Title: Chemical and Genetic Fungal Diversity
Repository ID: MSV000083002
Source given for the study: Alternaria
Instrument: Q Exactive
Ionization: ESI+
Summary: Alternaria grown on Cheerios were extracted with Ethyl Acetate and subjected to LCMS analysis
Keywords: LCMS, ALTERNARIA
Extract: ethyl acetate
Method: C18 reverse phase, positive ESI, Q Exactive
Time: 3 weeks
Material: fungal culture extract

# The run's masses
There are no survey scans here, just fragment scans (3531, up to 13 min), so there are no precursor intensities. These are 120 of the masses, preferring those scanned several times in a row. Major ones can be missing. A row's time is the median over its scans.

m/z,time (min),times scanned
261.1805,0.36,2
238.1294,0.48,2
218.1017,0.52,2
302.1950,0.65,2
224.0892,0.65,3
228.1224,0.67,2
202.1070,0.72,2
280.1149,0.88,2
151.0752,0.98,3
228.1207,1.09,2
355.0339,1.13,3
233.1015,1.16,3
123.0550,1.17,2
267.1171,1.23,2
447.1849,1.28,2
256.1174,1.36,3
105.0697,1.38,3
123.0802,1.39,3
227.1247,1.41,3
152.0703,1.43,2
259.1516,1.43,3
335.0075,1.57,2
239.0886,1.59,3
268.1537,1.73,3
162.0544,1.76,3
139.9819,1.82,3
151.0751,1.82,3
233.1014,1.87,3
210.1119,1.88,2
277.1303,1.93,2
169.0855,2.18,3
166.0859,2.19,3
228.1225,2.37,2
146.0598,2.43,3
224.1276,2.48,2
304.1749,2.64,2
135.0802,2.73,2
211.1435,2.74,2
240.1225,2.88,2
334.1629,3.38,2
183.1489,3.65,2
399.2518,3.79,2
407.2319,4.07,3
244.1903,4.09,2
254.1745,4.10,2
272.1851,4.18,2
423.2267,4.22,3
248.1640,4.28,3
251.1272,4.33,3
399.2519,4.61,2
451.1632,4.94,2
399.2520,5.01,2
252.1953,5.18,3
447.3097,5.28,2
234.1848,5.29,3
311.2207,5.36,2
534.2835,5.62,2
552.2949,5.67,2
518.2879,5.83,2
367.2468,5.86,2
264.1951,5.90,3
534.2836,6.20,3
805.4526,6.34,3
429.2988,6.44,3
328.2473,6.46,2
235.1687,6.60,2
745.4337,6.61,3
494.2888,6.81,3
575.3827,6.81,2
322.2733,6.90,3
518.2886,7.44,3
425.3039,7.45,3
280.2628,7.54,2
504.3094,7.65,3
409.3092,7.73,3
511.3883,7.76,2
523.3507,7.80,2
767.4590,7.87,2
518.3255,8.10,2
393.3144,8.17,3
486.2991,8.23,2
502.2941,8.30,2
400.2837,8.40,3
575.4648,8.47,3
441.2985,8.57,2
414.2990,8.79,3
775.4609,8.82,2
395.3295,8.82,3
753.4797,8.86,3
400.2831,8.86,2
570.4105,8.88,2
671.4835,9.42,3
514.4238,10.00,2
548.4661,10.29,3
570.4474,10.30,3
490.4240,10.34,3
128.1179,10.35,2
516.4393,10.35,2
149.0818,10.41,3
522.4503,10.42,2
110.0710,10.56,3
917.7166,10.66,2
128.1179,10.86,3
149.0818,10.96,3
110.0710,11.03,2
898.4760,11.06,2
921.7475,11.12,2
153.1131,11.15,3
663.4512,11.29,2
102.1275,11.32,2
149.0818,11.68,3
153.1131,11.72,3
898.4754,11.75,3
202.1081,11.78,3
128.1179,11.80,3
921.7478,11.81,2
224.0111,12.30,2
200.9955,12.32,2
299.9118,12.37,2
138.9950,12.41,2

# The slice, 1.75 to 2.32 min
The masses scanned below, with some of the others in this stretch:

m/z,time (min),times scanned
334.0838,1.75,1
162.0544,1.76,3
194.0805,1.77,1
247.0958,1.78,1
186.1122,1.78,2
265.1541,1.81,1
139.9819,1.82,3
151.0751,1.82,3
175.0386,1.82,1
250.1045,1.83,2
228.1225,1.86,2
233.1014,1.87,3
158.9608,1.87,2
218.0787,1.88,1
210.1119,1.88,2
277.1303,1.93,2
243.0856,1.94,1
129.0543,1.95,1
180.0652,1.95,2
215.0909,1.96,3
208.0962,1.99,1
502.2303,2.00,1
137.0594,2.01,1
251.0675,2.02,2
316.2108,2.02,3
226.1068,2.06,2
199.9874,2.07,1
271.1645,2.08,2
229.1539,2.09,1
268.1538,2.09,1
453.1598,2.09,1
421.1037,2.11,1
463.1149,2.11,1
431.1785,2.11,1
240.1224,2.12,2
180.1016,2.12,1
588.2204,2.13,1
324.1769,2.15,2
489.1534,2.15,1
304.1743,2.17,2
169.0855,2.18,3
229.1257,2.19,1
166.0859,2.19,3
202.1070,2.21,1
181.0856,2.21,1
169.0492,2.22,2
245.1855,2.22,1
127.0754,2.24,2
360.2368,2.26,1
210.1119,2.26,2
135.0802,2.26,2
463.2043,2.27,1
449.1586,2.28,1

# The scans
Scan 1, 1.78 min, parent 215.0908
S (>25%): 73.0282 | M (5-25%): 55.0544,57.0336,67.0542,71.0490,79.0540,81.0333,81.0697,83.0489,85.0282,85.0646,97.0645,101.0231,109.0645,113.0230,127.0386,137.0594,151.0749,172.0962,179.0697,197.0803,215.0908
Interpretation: Composition C10H15O5+; not identified further. Estimated probability 0.99.
Peak formulas, by exact mass: 215.0908 precursor; 197.0803 C10H13O4+ loss of H2O; 179.0697 C10H11O3+ loss of 2 H2O; 151.0749 C9H11O2+ loss of CH2O2 + H2O; 137.0594 C8H9O2+ loss of C2H6O3; 127.0386 C6H7O3+ loss of C4H8O2; 113.0230 C5H5O3+; 109.0645 C7H9O+; 101.0231 C4H5O3+; 97.0645 C6H9O+; 85.0646 C5H9O+; 85.0282 C4H5O2+; 83.0489 C5H7O+; 81.0697 C6H9+; 81.0333 C5H5O+; 79.0540 C6H7+; 73.0282 C3H5O2+; 71.0490 C4H7O+; 67.0542 C5H7+; 57.0336 C3H5O+; 55.0544 C4H7+
Chance of each structure for C10H14O5 [M+H]+: 0.06 Decarestrictine Q, CC1CC2OC2C(=O)CC(O)CC(=O)O1; 0.05 Botryolide A, CC1CC2OC2C2OC2C(O)CC(=O)O1; 0.89 other

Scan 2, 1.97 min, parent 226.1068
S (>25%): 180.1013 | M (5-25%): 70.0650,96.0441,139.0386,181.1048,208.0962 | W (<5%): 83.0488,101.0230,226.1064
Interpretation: Composition C11H16NO4+; not identified further. Estimated probability 1.00.
Peak formulas, by exact mass: 226.1064 precursor; 208.0962 C11H14NO3+ loss of H2O; 180.1013 C10H14NO2+ loss of CH2O2; 139.0386 C7H7O3+ loss of C4H9NO; 96.0441 C5H6NO+; 70.0650 C4H8N+

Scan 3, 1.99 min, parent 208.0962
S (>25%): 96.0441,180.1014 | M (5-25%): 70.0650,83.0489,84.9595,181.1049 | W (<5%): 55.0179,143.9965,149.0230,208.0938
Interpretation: Composition C11H14NO3+; not identified further. Estimated probability 0.99.
Peak formulas, by exact mass: 180.1014 C10H14NO2+ loss of CO; 96.0441 C5H6NO+; 83.0489 C5H7O+; 70.0650 C4H8N+

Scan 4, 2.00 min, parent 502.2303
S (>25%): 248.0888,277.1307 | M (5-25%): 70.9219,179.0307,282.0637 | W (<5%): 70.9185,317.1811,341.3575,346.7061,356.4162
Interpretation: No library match. Formula candidates: C27H33N3NaO5+ 0.10.

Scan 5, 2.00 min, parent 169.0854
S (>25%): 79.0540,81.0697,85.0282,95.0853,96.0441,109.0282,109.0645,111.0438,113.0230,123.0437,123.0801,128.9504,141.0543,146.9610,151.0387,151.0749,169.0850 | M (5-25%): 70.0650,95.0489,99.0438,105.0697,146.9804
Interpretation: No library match. No confident formula. Neutral losses: H2O to 151.0749, CH2O2 to 123.0801, C2H6O to 123.0437, C4H8 to 113.0230. Fragments with one fitting formula: 141.0543 C7H9O3+, 123.0801 C8H11O+, 123.0437 C7H7O2+, 113.0230 C5H5O3+, 111.0438 C6H7O2+, 109.0645 C7H9O+, 109.0282 C6H5O2+, 105.0697 C8H9+, 99.0438 C5H7O2+, 96.0441 C5H6NO+, 95.0853 C7H11+, 95.0489 C6H7O+, 85.0282 C4H5O2+, 81.0697 C6H9+, 79.0540 C6H7+.

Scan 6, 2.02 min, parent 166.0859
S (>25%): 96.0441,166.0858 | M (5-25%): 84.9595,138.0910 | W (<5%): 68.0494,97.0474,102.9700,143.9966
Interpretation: Composition C9H12NO2+; not identified further. Estimated probability 0.98.
Peak formulas, by exact mass: 166.0858 precursor; 138.0910 C8H12NO+ loss of CO; 96.0441 C5H6NO+ loss of C4H6O

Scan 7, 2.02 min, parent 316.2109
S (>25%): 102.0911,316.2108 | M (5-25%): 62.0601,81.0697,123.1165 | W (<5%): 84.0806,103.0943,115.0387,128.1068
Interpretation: C16H30NO5+; most likely C16H29NO5 as [M+H]+. No structure assigned. Estimated probability 0.91. Likely class: Fatty Acyls.
Peak formulas, by exact mass: 316.2108 precursor; 123.1165 C9H15+; 115.0387 C5H7O3+; 102.0911 C5H12NO+; 81.0697 C6H9+; 62.0601 C2H8NO+
Chance of each structure for C16H29NO5 [M+H]+: 0.11 COC(=O)CCC(=O)OCCN1C(C)(C)CC(O)CC1(C)C; 0.03 CC1(C)CC(OC(=O)CCCC(=O)O)CC(C)(C)N1CCO (in silico); 0.03 COC(=O)CCC(=O)OC1CC(C)(C)N(CCO)C(C)(C)C1 (in silico); 0.83 other

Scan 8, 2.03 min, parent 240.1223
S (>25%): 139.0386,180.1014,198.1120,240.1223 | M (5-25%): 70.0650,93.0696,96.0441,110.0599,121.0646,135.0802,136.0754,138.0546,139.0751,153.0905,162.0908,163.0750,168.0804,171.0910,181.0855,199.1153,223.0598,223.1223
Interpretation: Composition C12H18NO4+; not identified further. Estimated probability 0.99.
Peak formulas, by exact mass: 240.1223 precursor; 198.1120 C10H16NO3+ loss of C2H2O; 181.0855 C10H13O3+ loss of C2H5NO; 180.1014 C10H14NO2+ loss of C2H4O2; 168.0804 C12H10N+; 163.0750 C10H11O2+ loss of C2H7NO2; 162.0908 C10H12NO+ loss of C2H6O3; 153.0905 C9H13O2+ loss of C3H5NO2; 139.0751 C8H11O2+; 139.0386 C7H7O3+; 138.0546 C7H8NO2+; 136.0754 C8H10NO+; 135.0802 C9H11O+; 121.0646 C8H9O+; 110.0599 C6H8NO+; 96.0441 C5H6NO+; 93.0696 C7H9+; 70.0650 C4H8N+

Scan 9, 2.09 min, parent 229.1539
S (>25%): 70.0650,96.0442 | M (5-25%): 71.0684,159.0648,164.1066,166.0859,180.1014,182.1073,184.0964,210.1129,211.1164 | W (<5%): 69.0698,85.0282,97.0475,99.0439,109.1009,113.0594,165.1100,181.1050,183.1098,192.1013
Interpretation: C11H21N2O3+; most likely C11H20N2O3 as [M+H]+. No structure assigned. Estimated probability 0.83.
Peak formulas, by exact mass: 184.0964 C9H14NO3+ loss of C2H7N; 180.1014 C10H14NO2+; 166.0859 C9H12NO2+; 164.1066 C10H14NO+; 96.0442 C5H6NO+; 85.0282 C4H5O2+; 70.0650 C4H8N+

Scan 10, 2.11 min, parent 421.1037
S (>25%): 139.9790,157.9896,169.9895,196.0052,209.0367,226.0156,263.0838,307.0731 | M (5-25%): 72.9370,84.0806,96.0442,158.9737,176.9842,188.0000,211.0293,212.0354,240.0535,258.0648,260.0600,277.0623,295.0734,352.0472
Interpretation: Probably not a sample metabolite as such: iron adduct ion, FeC18H25N2O6+. Estimated probability 0.64.

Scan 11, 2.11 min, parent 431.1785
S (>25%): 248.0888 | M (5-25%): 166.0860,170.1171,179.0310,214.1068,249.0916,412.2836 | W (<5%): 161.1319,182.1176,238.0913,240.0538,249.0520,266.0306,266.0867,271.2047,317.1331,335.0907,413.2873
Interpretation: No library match. No confident formula. Fragments with one fitting formula: 170.1171 C9H16NO2+, 166.0860 C9H12NO2+.

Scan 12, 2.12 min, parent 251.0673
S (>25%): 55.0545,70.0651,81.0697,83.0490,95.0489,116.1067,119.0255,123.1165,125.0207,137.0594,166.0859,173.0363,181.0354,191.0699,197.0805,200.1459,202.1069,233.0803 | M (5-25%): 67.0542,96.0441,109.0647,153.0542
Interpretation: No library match. No confident formula. Neutral losses: C5H8O4 to 119.0255. Fragments with one fitting formula: 153.0542 C8H9O3+, 137.0594 C8H9O2+, 109.0647 C7H9O+, 96.0441 C5H6NO+, 95.0489 C6H7O+, 83.0490 C5H7O+, 81.0697 C6H9+, 70.0651 C4H8N+, 67.0542 C5H7+, 55.0545 C4H7+. Commonly read as 70.0651 (proline immonium), though other structures fit.

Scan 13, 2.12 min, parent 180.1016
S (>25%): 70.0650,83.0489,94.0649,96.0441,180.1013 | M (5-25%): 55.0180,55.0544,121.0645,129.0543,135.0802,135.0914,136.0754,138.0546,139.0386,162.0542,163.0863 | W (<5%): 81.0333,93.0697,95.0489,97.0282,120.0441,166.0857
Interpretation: Composition C10H14NO2+; not identified further. Estimated probability 0.99.
Peak formulas, by exact mass: 180.1013 precursor; 138.0546 C7H8NO2+ loss of C3H6; 136.0754 C8H10NO+ loss of C2H4O; 135.0802 C9H11O+ loss of CH3NO; 121.0645 C8H9O+ loss of C2H5NO; 120.0441 C7H6NO+ loss of C3H8O; 97.0282 C5H5O2+ loss of C5H9N; 96.0441 C5H6NO+ loss of C5H8O; 94.0649 C6H8N+ loss of C4H6O2; 93.0697 C7H9+ loss of C3H5NO2; 83.0489 C5H7O+ loss of C5H7NO; 81.0333 C5H5O+ loss of C5H9NO; 70.0650 C4H8N+; 55.0544 C4H7+; 55.0180 C3H3O+

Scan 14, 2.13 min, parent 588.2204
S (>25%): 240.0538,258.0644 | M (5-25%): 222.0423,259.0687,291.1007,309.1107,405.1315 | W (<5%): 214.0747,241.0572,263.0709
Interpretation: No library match. Formula candidates: C25H38N3O11S+ 0.26.

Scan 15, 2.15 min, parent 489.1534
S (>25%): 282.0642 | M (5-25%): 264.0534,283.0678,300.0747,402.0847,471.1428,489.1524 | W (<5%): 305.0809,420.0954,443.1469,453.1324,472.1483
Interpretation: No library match. Formula candidates: C20H31N2O8P2+ 0.16. Neutral losses: H2O to 471.1428.

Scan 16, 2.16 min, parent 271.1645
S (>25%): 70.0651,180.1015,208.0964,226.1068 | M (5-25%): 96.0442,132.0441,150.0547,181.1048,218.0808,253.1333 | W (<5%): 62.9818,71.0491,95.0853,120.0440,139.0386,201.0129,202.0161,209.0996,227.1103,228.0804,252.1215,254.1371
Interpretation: C13H23N2O4+; most likely C13H19NO4 as [M+NH4]+. No structure assigned. Estimated probability 0.98.
Peak formulas, by exact mass: 226.1068 C11H16NO4+ loss of C2H7N; 208.0964 C11H14NO3+; 180.1015 C10H14NO2+ loss of C3H9NO2; 132.0441 C8H6NO+; 96.0442 C5H6NO+; 70.0651 C4H8N+

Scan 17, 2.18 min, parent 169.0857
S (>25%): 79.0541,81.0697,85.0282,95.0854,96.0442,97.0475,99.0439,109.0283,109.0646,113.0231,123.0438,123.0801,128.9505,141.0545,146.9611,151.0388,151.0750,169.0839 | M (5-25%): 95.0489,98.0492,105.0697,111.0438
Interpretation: Ion C9H13O3+; neutral C9H12O3, RDBE 4; structure open.
Peak formulas, by exact mass: 169.0839 precursor; 151.0750 C9H11O2+ loss of H2O; 141.0545 C7H9O3+ loss of C2H4; 123.0801 C8H11O+ loss of CH2O2; 123.0438 C7H7O2+ loss of C2H6O; 113.0231 C5H5O3+ loss of C4H8; 111.0438 C6H7O2+ loss of C3H6O; 109.0646 C7H9O+ loss of C2H4O2; 109.0283 C6H5O2+ loss of C3H8O; 105.0697 C8H9+ loss of CH2O2 + H2O; 99.0439 C5H7O2+ loss of C4H6O; 95.0854 C7H11+ loss of C2H2O3; 95.0489 C6H7O+ loss of C3H6O2; 85.0282 C4H5O2+ loss of C5H8O; 81.0697 C6H9+ loss of C3H4O3; 79.0541 C6H7+ loss of C3H6O3

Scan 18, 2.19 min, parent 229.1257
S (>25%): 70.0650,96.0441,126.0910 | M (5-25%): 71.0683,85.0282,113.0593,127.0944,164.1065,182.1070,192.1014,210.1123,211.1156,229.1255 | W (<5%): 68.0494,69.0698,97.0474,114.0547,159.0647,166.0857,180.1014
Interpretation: C11H18NO4+; most likely C11H17NO4 as [M+H]+. No structure assigned. What was isolated is the M+1 isotope of that ion. Estimated probability 0.81.

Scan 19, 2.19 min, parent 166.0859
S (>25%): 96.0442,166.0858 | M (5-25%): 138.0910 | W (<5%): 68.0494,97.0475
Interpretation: Composition C9H12NO2+; not identified further. Estimated probability 0.98.
Peak formulas, by exact mass: 166.0858 precursor; 138.0910 C8H12NO+ loss of CO; 96.0442 C5H6NO+ loss of C4H6O

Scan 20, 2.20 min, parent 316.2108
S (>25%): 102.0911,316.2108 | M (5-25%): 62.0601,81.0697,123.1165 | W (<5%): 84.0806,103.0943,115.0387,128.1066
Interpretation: C16H30NO5+; most likely C16H29NO5 as [M+H]+. No structure assigned. Estimated probability 0.91.
Peak formulas, by exact mass: 316.2108 precursor; 123.1165 C9H15+; 115.0387 C5H7O3+; 102.0911 C5H12NO+; 81.0697 C6H9+; 62.0601 C2H8NO+
Chance of each structure for C16H29NO5 [M+H]+: 0.11 COC(=O)CCC(=O)OCCN1C(C)(C)CC(O)CC1(C)C; 0.03 CC1(C)CC(OC(=O)CCCC(=O)O)CC(C)(C)N1CCO (in silico); 0.03 COC(=O)CCC(=O)OC1CC(C)(C)N(CCO)C(C)(C)C1 (in silico); 0.83 other

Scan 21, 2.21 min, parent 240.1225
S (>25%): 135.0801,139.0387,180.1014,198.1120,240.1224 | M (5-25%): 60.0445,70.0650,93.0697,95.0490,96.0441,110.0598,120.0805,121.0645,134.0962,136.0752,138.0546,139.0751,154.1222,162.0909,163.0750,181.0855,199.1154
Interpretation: Composition C12H18NO4+; not identified further. Estimated probability 0.99.
Peak formulas, by exact mass: 240.1224 precursor; 198.1120 C10H16NO3+ loss of C2H2O; 181.0855 C10H13O3+ loss of C2H5NO; 180.1014 C10H14NO2+ loss of C2H4O2; 163.0750 C10H11O2+ loss of C2H7NO2; 162.0909 C10H12NO+ loss of C2H6O3; 154.1222 C9H16NO+ loss of C3H2O3; 139.0751 C8H11O2+; 139.0387 C7H7O3+; 138.0546 C7H8NO2+; 136.0752 C8H10NO+; 135.0801 C9H11O+; 134.0962 C9H12N+; 121.0645 C8H9O+; 120.0805 C8H10N+; 110.0598 C6H8NO+; 96.0441 C5H6NO+; 95.0490 C6H7O+; 93.0697 C7H9+; 70.0650 C4H8N+; 60.0445 C2H6NO+

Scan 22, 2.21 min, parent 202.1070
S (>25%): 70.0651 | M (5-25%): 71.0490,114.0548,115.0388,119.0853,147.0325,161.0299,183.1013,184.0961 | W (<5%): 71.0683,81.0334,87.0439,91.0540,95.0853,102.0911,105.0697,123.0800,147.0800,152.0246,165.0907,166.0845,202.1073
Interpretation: Composition C9H16NO4+; not identified further. Estimated probability 1.00.
Peak formulas, by exact mass: 202.1073 precursor; 184.0961 C9H14NO3+ loss of H2O; 115.0388 C5H7O3+ loss of C4H9NO; 114.0548 C5H8NO2+ loss of C4H8O2; 105.0697 C8H9+; 71.0490 C4H7O+; 70.0651 C4H8N+

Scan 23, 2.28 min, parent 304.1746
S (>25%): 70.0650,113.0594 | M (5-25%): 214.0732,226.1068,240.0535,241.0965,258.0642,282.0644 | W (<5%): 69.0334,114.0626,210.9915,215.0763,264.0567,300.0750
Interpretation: Composition C14H26NO6+; not identified further. Estimated probability 0.91.
Peak formulas, by exact mass: 226.1068 C11H16NO4+; 113.0594 C6H9O2+; 70.0650 C4H8N+; 69.0334 C4H5O+

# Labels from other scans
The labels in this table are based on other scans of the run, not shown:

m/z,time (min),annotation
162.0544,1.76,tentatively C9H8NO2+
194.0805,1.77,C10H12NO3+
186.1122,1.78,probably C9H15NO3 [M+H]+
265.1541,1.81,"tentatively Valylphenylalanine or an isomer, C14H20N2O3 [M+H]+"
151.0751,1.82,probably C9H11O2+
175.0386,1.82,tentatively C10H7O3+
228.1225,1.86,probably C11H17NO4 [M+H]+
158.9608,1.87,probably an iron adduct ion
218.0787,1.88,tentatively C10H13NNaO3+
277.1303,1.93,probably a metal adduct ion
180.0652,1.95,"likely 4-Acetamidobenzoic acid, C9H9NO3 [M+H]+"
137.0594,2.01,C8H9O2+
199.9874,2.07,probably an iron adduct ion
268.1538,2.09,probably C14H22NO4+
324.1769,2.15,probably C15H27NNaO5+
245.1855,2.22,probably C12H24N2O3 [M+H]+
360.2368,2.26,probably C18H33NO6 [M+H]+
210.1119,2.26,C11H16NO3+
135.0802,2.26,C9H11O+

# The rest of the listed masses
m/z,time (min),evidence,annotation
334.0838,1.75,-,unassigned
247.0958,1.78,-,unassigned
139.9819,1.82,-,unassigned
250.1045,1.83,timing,probably [M+Na]+ of the molecule that gives 228.1225 (C11H17NO4)
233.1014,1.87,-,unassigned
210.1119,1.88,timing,probably [M+H-H2O]+ of the molecule that gives 228.1225 (C11H17NO4)
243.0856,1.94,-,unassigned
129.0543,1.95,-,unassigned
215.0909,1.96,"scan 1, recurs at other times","C10H15O5+ (perhaps background, or a peak's tail)"
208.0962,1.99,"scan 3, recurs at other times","C11H14NO3+ (perhaps background, or a peak's tail)"
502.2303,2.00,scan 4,unassigned
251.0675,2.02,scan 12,unassigned
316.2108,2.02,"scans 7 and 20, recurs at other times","probably C16H29NO5 [M+H]+ (perhaps background, or a peak's tail)"
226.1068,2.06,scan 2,C11H16NO4+
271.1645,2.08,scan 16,probably C13H19NO4 [M+NH4]+
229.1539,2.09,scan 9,probably C11H20N2O3 [M+H]+
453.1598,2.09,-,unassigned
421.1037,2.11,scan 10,probably an iron adduct ion
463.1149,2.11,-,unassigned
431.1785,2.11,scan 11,unassigned
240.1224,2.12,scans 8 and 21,C12H18NO4+
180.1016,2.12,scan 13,C10H14NO2+
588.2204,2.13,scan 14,unassigned
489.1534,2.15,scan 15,unassigned
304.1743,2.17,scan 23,C14H26NO6+
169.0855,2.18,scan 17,C9H13O3+
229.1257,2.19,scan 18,perhaps an isotope peak of C11H18NO4+
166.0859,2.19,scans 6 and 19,C9H12NO2+
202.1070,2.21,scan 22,C9H16NO4+
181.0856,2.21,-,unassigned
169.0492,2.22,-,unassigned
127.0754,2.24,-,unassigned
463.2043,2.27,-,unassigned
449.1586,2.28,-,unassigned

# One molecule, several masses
- At 1.86 min, 3 masses probably come from one molecule, C11H17NO4: 228.1225 [M+H]+, 250.1045 [M+Na]+ and 210.1119 [M+H-H2O]+.